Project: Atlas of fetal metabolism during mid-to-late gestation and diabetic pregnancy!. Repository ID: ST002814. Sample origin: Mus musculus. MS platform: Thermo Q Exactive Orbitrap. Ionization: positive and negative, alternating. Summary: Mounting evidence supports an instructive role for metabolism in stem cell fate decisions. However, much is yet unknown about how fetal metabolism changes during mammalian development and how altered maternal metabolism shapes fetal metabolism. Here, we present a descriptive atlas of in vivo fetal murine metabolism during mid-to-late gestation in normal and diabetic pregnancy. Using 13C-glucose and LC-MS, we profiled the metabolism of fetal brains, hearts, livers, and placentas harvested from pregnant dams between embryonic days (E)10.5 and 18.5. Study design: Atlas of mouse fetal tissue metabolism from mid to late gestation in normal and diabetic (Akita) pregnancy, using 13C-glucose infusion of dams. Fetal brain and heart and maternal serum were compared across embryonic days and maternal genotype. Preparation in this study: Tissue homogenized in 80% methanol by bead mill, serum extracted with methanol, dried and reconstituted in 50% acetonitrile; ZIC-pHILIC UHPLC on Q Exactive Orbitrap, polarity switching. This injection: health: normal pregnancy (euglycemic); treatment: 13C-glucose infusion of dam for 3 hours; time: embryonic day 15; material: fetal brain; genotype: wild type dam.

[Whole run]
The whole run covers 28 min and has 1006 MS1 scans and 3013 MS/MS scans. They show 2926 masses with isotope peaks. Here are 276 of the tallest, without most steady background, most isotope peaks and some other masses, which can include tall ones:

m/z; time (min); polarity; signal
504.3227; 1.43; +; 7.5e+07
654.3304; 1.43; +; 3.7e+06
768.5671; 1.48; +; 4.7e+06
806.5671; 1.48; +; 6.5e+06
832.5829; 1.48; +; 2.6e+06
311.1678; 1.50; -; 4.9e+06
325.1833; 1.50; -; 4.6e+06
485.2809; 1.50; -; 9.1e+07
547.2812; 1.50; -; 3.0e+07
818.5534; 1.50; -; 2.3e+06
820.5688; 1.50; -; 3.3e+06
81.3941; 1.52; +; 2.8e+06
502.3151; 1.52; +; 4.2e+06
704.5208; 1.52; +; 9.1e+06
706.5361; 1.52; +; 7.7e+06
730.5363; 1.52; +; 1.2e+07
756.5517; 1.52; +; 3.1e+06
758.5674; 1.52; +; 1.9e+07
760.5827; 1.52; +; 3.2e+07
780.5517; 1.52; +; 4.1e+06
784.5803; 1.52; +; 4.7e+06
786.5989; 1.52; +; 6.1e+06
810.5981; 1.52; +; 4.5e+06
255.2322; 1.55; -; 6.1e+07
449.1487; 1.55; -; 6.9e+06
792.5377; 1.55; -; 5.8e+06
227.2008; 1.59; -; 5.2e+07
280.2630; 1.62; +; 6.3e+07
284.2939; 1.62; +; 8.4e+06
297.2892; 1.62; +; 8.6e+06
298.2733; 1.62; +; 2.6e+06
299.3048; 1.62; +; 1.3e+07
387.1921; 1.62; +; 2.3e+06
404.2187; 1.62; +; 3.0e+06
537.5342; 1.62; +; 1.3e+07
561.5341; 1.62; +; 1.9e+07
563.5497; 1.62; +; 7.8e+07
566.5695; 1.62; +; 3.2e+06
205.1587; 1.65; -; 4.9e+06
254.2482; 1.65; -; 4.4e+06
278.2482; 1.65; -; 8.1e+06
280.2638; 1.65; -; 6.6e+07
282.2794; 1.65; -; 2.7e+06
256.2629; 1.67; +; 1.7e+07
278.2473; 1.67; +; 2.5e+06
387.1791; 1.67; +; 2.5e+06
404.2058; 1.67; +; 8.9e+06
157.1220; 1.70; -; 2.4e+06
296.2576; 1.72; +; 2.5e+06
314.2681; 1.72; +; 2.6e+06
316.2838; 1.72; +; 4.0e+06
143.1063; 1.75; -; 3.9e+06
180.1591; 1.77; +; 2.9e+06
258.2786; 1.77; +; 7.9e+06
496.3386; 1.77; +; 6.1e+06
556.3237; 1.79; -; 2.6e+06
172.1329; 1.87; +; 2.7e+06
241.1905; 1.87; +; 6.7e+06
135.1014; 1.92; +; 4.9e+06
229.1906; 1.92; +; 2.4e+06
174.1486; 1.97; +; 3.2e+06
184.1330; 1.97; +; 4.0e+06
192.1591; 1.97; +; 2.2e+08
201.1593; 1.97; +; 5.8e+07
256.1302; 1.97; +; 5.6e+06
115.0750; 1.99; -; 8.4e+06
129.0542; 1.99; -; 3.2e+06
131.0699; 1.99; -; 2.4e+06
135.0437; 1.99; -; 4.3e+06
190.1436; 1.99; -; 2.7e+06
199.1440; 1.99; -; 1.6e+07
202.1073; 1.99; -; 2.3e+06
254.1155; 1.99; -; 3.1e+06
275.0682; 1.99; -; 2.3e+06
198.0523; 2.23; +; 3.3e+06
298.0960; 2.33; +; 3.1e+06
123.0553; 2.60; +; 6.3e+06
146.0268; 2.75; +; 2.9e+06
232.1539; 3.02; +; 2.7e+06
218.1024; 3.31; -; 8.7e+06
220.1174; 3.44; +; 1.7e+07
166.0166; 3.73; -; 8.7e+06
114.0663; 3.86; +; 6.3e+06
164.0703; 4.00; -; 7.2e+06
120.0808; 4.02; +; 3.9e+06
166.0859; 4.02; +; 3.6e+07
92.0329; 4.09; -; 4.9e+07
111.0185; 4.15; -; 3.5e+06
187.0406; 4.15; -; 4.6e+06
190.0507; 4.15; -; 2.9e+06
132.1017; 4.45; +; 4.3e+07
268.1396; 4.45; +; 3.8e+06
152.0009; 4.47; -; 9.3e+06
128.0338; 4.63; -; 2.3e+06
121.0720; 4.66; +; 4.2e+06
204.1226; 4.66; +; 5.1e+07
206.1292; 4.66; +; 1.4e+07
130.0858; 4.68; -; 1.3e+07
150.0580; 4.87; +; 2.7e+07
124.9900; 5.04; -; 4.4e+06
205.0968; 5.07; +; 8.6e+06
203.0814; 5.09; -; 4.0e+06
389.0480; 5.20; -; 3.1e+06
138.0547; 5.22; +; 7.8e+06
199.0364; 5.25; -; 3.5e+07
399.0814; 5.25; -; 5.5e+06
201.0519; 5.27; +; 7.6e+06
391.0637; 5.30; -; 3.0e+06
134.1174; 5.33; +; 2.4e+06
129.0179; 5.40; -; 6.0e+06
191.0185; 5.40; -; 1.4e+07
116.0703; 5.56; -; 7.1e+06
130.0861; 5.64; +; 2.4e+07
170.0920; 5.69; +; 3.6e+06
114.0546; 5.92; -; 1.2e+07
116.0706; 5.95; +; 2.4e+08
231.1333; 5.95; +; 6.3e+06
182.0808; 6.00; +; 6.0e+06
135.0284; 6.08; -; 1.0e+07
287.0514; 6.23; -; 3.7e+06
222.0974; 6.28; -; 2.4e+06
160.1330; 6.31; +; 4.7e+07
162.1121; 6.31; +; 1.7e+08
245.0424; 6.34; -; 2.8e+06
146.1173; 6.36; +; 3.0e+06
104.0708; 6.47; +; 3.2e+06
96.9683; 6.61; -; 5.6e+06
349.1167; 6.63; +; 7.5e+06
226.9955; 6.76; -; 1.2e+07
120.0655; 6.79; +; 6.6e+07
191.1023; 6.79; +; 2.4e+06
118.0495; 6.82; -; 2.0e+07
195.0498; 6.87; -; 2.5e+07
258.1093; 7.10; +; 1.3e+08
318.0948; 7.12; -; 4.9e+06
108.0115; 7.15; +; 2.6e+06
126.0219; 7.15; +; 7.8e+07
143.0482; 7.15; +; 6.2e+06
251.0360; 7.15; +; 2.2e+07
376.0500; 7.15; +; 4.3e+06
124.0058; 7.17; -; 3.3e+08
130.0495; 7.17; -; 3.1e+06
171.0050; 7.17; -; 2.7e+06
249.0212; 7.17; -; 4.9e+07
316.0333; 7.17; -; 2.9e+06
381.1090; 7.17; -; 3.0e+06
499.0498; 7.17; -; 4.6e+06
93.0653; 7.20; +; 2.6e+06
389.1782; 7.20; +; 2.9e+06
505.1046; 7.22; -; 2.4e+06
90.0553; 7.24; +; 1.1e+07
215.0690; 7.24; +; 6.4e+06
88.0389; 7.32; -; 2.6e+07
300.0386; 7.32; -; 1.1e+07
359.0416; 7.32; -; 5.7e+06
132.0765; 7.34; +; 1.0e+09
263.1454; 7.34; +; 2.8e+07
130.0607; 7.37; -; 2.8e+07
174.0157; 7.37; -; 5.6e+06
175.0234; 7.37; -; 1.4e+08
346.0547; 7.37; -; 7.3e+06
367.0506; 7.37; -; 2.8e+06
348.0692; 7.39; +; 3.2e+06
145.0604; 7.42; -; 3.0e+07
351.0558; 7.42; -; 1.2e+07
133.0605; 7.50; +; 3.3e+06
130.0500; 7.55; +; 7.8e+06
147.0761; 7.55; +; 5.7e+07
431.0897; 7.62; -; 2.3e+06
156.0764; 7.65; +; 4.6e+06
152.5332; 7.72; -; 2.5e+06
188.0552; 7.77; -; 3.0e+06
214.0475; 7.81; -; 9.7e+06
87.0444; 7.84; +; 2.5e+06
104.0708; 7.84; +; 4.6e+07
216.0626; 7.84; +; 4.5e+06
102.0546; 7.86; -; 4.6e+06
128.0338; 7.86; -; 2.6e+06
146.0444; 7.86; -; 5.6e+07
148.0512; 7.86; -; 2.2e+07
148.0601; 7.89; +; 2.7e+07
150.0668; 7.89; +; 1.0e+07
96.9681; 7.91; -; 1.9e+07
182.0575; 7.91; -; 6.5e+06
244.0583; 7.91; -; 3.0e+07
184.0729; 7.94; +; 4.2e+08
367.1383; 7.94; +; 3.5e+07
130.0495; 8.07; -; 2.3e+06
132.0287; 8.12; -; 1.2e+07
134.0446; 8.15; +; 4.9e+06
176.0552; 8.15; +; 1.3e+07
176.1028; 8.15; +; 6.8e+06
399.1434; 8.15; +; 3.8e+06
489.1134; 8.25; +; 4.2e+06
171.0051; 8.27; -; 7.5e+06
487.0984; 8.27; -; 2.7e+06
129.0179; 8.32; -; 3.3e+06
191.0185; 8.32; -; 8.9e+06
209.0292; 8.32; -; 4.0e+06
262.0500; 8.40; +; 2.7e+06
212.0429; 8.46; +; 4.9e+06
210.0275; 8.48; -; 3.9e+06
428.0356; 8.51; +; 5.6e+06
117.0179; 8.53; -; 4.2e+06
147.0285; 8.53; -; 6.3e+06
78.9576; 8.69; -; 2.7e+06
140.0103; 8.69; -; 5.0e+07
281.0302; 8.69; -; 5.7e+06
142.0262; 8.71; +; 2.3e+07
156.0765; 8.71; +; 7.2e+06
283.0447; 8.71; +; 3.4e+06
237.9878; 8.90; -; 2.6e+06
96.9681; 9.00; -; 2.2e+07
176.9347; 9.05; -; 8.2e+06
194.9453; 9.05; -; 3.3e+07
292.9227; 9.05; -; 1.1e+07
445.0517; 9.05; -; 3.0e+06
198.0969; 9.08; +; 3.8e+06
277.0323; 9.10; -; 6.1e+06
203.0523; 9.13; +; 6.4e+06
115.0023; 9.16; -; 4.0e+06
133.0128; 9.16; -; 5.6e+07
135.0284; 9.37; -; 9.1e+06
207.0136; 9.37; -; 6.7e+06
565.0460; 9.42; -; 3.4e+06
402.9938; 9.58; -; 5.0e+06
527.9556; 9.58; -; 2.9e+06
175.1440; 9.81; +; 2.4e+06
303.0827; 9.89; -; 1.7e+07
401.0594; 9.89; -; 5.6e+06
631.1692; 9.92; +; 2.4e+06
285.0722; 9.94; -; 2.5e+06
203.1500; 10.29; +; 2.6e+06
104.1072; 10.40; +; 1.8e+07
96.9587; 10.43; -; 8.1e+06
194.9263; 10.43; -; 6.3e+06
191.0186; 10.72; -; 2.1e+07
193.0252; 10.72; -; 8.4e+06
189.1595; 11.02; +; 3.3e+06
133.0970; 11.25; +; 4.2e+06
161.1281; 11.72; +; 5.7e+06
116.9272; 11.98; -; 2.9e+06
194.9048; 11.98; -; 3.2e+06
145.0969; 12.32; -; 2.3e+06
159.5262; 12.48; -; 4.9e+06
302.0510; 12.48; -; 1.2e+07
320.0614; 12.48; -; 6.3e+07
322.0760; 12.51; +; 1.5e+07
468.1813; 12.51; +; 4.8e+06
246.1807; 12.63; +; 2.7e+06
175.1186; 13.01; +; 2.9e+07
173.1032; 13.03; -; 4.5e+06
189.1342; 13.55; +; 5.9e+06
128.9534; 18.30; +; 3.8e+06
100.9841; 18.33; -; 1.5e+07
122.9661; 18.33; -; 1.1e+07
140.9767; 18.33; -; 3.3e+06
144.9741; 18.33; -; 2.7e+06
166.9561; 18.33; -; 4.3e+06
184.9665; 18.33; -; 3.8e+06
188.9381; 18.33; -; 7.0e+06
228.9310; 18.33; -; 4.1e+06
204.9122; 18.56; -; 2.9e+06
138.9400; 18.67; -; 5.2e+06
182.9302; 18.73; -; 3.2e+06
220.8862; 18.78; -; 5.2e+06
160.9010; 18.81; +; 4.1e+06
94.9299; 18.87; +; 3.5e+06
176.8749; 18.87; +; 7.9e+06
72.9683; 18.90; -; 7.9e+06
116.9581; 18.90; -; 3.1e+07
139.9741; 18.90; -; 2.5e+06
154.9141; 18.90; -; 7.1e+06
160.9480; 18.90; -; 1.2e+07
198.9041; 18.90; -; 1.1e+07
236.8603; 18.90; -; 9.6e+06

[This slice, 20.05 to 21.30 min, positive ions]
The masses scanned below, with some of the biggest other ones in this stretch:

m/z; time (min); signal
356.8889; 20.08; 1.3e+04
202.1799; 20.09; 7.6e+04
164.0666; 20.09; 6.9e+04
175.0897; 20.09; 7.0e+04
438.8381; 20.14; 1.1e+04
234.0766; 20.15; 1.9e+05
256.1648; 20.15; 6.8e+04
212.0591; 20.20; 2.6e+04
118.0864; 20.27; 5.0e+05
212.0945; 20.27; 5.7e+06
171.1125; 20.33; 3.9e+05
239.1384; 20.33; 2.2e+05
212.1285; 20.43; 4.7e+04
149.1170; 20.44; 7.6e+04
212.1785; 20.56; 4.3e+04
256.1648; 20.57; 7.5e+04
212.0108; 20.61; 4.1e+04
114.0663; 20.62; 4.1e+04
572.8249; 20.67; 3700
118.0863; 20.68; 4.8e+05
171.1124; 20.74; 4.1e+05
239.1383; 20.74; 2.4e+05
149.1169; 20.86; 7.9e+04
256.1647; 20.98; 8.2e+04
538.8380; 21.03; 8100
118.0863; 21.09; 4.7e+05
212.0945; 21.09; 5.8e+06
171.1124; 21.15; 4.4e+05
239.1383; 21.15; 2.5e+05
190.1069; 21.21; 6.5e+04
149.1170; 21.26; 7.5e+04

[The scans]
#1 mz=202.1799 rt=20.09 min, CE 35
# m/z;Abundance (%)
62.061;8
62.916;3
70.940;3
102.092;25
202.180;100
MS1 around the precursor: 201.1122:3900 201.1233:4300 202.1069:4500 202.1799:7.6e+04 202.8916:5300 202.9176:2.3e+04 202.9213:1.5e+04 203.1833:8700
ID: [M+H]+ of C11H23NO2, probably 4-Hydroxy-1-(2-hydroxyethyl)-2,2,6,6-tetramethylpiperidine, CC1(C)CC(O)CC(C)(C)N1CCO. (p = 0.77).
Ranked candidates for C11H23NO2 [M+H]+:
4-Hydroxy-1-(2-hydroxyethyl)-2,2,6,6-tetramethylpiperidine, CC1(C)CC(O)CC(C)(C)N1CCO: 0.77
something else: 0.23
Peak formulas, by exact mass:
202.180 C11H24NO2+ (precursor)
102.092 C5H12NO+
62.061 C2H8NO+

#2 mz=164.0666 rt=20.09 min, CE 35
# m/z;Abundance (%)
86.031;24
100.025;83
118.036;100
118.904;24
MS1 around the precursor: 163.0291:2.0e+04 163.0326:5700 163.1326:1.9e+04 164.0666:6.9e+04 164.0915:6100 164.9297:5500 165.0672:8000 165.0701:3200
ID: Likely magnesium adduct ion: MgC6H10N3O+. A better scan would help confirm this. (p = 0.88)

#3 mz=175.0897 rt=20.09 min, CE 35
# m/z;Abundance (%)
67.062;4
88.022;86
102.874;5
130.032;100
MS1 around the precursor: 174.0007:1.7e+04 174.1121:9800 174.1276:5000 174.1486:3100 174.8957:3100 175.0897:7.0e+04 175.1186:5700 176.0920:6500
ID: Ion C7H15N2OS+, likely [M+H]+ of C7H14N2OS; structure open. (p = 0.74).
Ranked candidates for C7H14N2OS [M+H]+:
N,N-dimethylmorpholine-4-carbothioamide, CN(C)C(=S)N1CCOCC1: 0.33
something else: 0.67
Peak formulas, by exact mass:
130.032 C5H8NOS+
88.022 C3H6NS+

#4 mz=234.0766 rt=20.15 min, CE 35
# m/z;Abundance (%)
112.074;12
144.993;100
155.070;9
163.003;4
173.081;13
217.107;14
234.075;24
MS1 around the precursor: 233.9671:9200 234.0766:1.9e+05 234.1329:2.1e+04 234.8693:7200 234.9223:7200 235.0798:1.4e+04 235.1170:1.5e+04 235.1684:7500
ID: Tentatively C[N+](C)(CCO)CCCS(=O)(=O)[O-] (C7H17NO4S, [M+Na]+). (p = 0.59).
Ranked candidates for C7H17NO4S [M+Na]+:
C[N+](C)(CCO)CCCS(=O)(=O)[O-]: 0.59
something else: 0.41
Peak formulas, by exact mass:
234.075 C7H17NNaO4S+ (precursor)
163.003 C3H8NaO4S+
144.993 C3H6NaO3S+
112.074 C4H11NNaO+

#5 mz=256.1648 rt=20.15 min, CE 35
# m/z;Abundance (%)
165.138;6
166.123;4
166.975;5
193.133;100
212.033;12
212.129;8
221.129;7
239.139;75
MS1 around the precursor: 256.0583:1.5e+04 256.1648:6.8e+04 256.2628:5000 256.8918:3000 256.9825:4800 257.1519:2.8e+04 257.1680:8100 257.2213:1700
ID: Ion C12H22N3O3+, likely [M+NH4]+ of C12H18N2O3; structure open. (p = 0.94).
Peak formulas, by exact mass:
239.139 C12H19N2O3+
221.129 C12H17N2O2+
212.129 C11H18NO3+
193.133 C11H17N2O+
166.123 C10H16NO+
165.138 C10H17N2+

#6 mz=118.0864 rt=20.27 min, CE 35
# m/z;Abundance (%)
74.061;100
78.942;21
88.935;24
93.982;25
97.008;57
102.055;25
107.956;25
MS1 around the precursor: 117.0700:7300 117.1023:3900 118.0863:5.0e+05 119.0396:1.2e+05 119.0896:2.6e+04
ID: Composition C5H12NO2+; not identified further. A better scan would help confirm this. Some main peaks are unassigned, so the spectrum may be mixed.

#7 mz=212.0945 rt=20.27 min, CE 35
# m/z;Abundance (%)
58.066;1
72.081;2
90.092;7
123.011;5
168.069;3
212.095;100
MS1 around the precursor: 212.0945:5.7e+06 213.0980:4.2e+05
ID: Composition C7H18NO4S+; not identified further. (p = 1.00). Class: Organic sulfonic acids and derivatives.
Peak formulas, by exact mass:
212.095 C7H18NO4S+ (precursor)
168.069 C5H14NO3S+
123.011 C3H7O3S+
90.092 C4H12NO+
72.081 C4H10N+
58.066 C3H8N+

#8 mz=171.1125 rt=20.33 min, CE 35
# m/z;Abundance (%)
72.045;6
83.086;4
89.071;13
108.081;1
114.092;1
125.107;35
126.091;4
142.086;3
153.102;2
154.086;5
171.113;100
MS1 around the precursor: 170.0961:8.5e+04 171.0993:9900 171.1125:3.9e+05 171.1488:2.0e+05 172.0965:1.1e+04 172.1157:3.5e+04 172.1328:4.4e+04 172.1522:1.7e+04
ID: Composition C8H15N2O2+; not identified further. (p = 0.99).
Ranked candidates for C8H14N2O2 [M+H]+:
1,5-diazecane-2,6-dione, O=C1CCCCNC(=O)CCN1: 0.10
something else: 0.90
Peak formulas, by exact mass:
171.113 C8H15N2O2+ (precursor)
154.086 C8H12NO2+
153.102 C8H13N2O+
142.086 C7H12NO2+
126.091 C7H12NO+
125.107 C7H13N2+
114.092 C6H12NO+
108.081 C7H10N+
89.071 C3H9N2O+
83.086 C6H11+
72.045 C3H6NO+

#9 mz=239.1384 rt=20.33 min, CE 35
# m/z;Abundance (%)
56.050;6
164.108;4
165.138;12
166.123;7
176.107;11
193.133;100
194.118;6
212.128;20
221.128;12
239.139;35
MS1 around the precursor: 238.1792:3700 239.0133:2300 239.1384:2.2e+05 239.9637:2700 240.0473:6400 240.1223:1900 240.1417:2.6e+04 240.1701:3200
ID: Composition C12H19N2O3+; not identified further. (p = 0.98). Class: Carboxylic acids and derivatives.
Ranked candidates for C12H18N2O3 [M+H]+:
O=C(O)C1C2CNCC(C2)C2CCCC(=O)N21: 0.04
2-amino-6-(2-formyl-5-methylpyrrol-1-yl)hexanoic acid, Cc1ccc(C=O)n1CCCCC(N)C(=O)O (in silico): 0.04
O=C(O)C1CC2(CN1)CC1(CCCC1)NC2=O: 0.03
something else: 0.89
Peak formulas, by exact mass:
239.139 C12H19N2O3+ (precursor)
221.128 C12H17N2O2+
212.128 C11H18NO3+
194.118 C11H16NO2+
193.133 C11H17N2O+
176.107 C11H14NO+
166.123 C10H16NO+
165.138 C10H17N2+
164.108 C10H14NO+
56.050 C3H6N+

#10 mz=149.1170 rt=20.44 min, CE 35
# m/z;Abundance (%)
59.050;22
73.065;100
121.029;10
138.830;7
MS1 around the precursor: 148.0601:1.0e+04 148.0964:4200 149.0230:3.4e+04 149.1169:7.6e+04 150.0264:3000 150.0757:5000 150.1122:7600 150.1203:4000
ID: Composition C7H17O3+; not identified further. A better scan would help confirm this. (p = 0.97).
Peak formulas, by exact mass:
73.065 C4H9O+

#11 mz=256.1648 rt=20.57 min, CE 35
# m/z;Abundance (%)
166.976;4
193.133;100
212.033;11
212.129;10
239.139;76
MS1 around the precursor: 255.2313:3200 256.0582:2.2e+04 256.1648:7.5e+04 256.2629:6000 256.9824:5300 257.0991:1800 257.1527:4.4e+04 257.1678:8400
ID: Ion C12H22N3O3+, likely [M+NH4]+ of C12H18N2O3; structure open. (p = 0.93).
Peak formulas, by exact mass:
239.139 C12H19N2O3+
212.129 C11H18NO3+
193.133 C11H17N2O+

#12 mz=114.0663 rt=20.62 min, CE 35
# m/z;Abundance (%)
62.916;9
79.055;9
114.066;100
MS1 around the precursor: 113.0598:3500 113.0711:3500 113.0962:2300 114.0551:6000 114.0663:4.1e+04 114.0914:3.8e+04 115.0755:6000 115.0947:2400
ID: Ion formula probably C4H8N3O+. A better scan would help confirm this. The spectrum may be mixed.

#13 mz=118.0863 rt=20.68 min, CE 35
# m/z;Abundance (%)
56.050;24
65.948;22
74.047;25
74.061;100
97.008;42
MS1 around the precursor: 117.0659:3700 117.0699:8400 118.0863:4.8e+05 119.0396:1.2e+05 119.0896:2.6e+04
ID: Composition C5H12NO2+; not identified further. (p = 0.97).
Peak formulas, by exact mass:
74.061 C3H8NO+
56.050 C3H6N+

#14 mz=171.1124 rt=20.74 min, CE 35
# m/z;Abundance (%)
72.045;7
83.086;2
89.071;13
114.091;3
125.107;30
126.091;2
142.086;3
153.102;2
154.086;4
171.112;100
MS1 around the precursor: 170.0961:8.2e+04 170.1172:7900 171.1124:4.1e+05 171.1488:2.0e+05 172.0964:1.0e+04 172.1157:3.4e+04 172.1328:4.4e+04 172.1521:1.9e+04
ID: Composition C8H15N2O2+; not identified further. (p = 0.99).
Ranked candidates for C8H14N2O2 [M+H]+:
1,5-diazecane-2,6-dione, O=C1CCCCNC(=O)CCN1: 0.10
something else: 0.90
Peak formulas, by exact mass:
171.112 C8H15N2O2+ (precursor)
154.086 C8H12NO2+
153.102 C8H13N2O+
142.086 C7H12NO2+
126.091 C7H12NO+
125.107 C7H13N2+
114.091 C6H12NO+
89.071 C3H9N2O+
83.086 C6H11+
72.045 C3H6NO+

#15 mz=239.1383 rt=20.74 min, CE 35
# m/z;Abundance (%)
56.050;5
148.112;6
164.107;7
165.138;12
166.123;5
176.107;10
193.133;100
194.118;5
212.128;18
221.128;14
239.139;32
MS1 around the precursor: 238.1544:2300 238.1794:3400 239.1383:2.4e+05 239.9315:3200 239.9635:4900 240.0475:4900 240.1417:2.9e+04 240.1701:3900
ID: Composition C12H19N2O3+; not identified further. (p = 0.98).
Ranked candidates for C12H18N2O3 [M+H]+:
O=C(O)C1C2CNCC(C2)C2CCCC(=O)N21: 0.04
2-amino-6-(2-formyl-5-methylpyrrol-1-yl)hexanoic acid, Cc1ccc(C=O)n1CCCCC(N)C(=O)O (in silico): 0.04
O=C(O)C1CC2(CN1)CC1(CCCC1)NC2=O: 0.03
something else: 0.89
Peak formulas, by exact mass:
239.139 C12H19N2O3+ (precursor)
221.128 C12H17N2O2+
212.128 C11H18NO3+
194.118 C11H16NO2+
193.133 C11H17N2O+
176.107 C11H14NO+
166.123 C10H16NO+
165.138 C10H17N2+
164.107 C10H14NO+
148.112 C10H14N+
56.050 C3H6N+

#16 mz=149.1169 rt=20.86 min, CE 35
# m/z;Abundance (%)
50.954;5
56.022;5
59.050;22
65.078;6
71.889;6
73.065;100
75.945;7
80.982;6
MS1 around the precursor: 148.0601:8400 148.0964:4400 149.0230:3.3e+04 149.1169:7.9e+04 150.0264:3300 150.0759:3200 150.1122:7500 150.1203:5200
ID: Ion C7H17O3+, likely [M+H]+ of C7H16O3; structure open. (p = 0.96).
Ranked candidates for C7H16O3 [M+H]+:
1-(1-methoxypropan-2-yloxy)propan-2-ol, COCC(C)OCC(C)O: 0.21
2-(2-methoxypropoxy)propan-1-ol, COC(C)COC(C)CO: 0.03
something else: 0.76
Peak formulas, by exact mass:
73.065 C4H9O+
59.050 C3H7O+

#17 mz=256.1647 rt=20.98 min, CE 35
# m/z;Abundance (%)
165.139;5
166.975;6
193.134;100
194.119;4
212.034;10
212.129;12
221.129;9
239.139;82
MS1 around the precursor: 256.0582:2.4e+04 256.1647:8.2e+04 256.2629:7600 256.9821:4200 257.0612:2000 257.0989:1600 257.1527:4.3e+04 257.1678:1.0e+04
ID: Ion C12H22N3O3+, likely [M+NH4]+ of C12H18N2O3; structure open. (p = 0.94).
Peak formulas, by exact mass:
239.139 C12H19N2O3+
221.129 C12H17N2O2+
212.129 C11H18NO3+
193.134 C11H17N2O+
165.139 C10H17N2+

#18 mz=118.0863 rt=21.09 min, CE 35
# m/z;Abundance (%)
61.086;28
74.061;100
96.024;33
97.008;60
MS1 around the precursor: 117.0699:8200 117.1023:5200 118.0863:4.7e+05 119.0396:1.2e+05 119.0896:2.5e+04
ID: Composition C5H12NO2+; not identified further. A better scan would help confirm this. Some main peaks are unassigned, so the spectrum may be mixed.

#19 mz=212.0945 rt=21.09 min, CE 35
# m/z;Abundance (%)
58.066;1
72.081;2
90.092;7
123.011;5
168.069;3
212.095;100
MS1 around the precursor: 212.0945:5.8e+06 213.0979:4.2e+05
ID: Composition C7H18NO4S+; not identified further. (p = 1.00).
Peak formulas, by exact mass:
212.095 C7H18NO4S+ (precursor)
168.069 C5H14NO3S+
123.011 C3H7O3S+
90.092 C4H12NO+
72.081 C4H10N+
58.066 C3H8N+

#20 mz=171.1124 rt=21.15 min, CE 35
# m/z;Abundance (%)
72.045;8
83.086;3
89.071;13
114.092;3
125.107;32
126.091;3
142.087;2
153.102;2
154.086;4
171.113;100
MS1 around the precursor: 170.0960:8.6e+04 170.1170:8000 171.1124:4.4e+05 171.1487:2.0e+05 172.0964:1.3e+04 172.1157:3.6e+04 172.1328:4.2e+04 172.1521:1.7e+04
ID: Composition C8H15N2O2+; not identified further. (p = 0.99).
Ranked candidates for C8H14N2O2 [M+H]+:
1,5-diazecane-2,6-dione, O=C1CCCCNC(=O)CCN1: 0.10
something else: 0.90
Peak formulas, by exact mass:
171.113 C8H15N2O2+ (precursor)
154.086 C8H12NO2+
153.102 C8H13N2O+
142.087 C7H12NO2+
126.091 C7H12NO+
125.107 C7H13N2+
114.092 C6H12NO+
89.071 C3H9N2O+
83.086 C6H11+
72.045 C3H6NO+

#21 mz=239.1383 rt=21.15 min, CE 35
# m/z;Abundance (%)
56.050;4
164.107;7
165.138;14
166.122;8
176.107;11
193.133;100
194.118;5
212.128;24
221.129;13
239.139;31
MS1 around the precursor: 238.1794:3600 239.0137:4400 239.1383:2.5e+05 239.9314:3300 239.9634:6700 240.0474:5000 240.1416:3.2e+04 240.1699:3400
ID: Composition C12H19N2O3+; not identified further. (p = 0.98). Class: Carboxylic acids and derivatives.
Ranked candidates for C12H18N2O3 [M+H]+:
O=C(O)C1C2CNCC(C2)C2CCCC(=O)N21: 0.04
2-amino-6-(2-formyl-5-methylpyrrol-1-yl)hexanoic acid, Cc1ccc(C=O)n1CCCCC(N)C(=O)O (in silico): 0.04
O=C(O)C1CC2(CN1)CC1(CCCC1)NC2=O: 0.03
something else: 0.89
Peak formulas, by exact mass:
239.139 C12H19N2O3+ (precursor)
221.129 C12H17N2O2+
212.128 C11H18NO3+
194.118 C11H16NO2+
193.133 C11H17N2O+
176.107 C11H14NO+
166.122 C10H16NO+
165.138 C10H17N2+
164.107 C10H14NO+
56.050 C3H6N+

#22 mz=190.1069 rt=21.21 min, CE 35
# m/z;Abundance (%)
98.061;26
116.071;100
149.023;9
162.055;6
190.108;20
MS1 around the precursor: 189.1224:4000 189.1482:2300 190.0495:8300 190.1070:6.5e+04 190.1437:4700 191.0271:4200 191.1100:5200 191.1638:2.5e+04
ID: Composition C8H16NO4+; not identified further. (p = 1.00). Class: Carboxylic acids and derivatives.
Peak formulas, by exact mass:
190.108 C8H16NO4+ (precursor)
116.071 C5H10NO2+
98.061 C5H8NO+

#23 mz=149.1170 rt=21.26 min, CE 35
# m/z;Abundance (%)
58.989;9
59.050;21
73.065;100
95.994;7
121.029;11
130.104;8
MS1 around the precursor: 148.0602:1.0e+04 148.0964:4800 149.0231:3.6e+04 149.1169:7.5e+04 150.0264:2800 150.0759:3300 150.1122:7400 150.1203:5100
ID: Ion C7H17O3+, likely [M+H]+ of C7H16O3; structure open. (p = 0.98).
Ranked candidates for C7H16O3 [M+H]+:
1-(1-methoxypropan-2-yloxy)propan-2-ol, COCC(C)OCC(C)O: 0.21
2-(2-methoxypropoxy)propan-1-ol, COC(C)COC(C)CO: 0.03
something else: 0.76
Peak formulas, by exact mass:
73.065 C4H9O+
59.050 C3H7O+

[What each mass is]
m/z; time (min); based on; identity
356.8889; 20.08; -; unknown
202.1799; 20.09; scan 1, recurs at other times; likely 4-Hydroxy-1-(2-hydroxyethyl)-2,2,6,6-tetramethylpiperidine, C11H23NO2 [M+H]+, usually a lab contaminant (perhaps background, or a peak's tail)
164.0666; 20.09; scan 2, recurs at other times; probably a magnesium adduct ion (perhaps background, or a peak's tail)
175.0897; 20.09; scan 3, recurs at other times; probably C7H14N2OS [M+H]+ (perhaps background, or a peak's tail)
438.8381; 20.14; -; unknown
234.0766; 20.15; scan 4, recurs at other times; tentatively C[N+](C)(CCO)CCCS(=O)(=O)[O-], C7H17NO4S [M+Na]+, usually a lab contaminant (perhaps background, or a peak's tail)
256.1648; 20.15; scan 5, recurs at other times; probably C12H18N2O3 [M+NH4]+ (perhaps background, or a peak's tail)
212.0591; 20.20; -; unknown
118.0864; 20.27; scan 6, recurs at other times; probably C5H12NO2+ (the spectrum may be mixed) (perhaps background, or a peak's tail)
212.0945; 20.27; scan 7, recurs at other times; C7H18NO4S+ (perhaps background, or a peak's tail)
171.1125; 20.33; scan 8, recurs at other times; C8H15N2O2+ (perhaps background, or a peak's tail)
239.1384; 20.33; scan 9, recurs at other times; C12H19N2O3+ (perhaps background, or a peak's tail)
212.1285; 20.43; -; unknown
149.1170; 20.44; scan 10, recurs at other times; probably C7H17O3+ (perhaps background, or a peak's tail)
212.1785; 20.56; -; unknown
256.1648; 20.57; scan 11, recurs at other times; probably C12H18N2O3 [M+NH4]+ (perhaps background, or a peak's tail)
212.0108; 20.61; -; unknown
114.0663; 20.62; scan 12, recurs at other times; tentatively C4H8N3O+ (the spectrum may be mixed) (perhaps background, or a peak's tail)
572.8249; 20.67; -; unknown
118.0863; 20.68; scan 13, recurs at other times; C5H12NO2+ (perhaps background, or a peak's tail)
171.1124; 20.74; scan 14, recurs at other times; C8H15N2O2+ (perhaps background, or a peak's tail)
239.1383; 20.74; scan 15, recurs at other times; C12H19N2O3+ (perhaps background, or a peak's tail)
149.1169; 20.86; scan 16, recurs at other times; probably C7H16O3 [M+H]+ (perhaps background, or a peak's tail)
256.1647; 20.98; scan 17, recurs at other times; probably C12H18N2O3 [M+NH4]+ (perhaps background, or a peak's tail)
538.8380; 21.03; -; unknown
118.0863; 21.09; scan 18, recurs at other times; probably C5H12NO2+ (the spectrum may be mixed) (perhaps background, or a peak's tail)
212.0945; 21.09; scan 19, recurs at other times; C7H18NO4S+ (perhaps background, or a peak's tail)
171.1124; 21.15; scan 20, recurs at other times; C8H15N2O2+ (perhaps background, or a peak's tail)
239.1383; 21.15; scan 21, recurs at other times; C12H19N2O3+ (perhaps background, or a peak's tail)
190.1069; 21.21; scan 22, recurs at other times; C8H16NO4+ (perhaps background, or a peak's tail)
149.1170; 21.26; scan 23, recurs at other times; probably C7H16O3 [M+H]+ (perhaps background, or a peak's tail)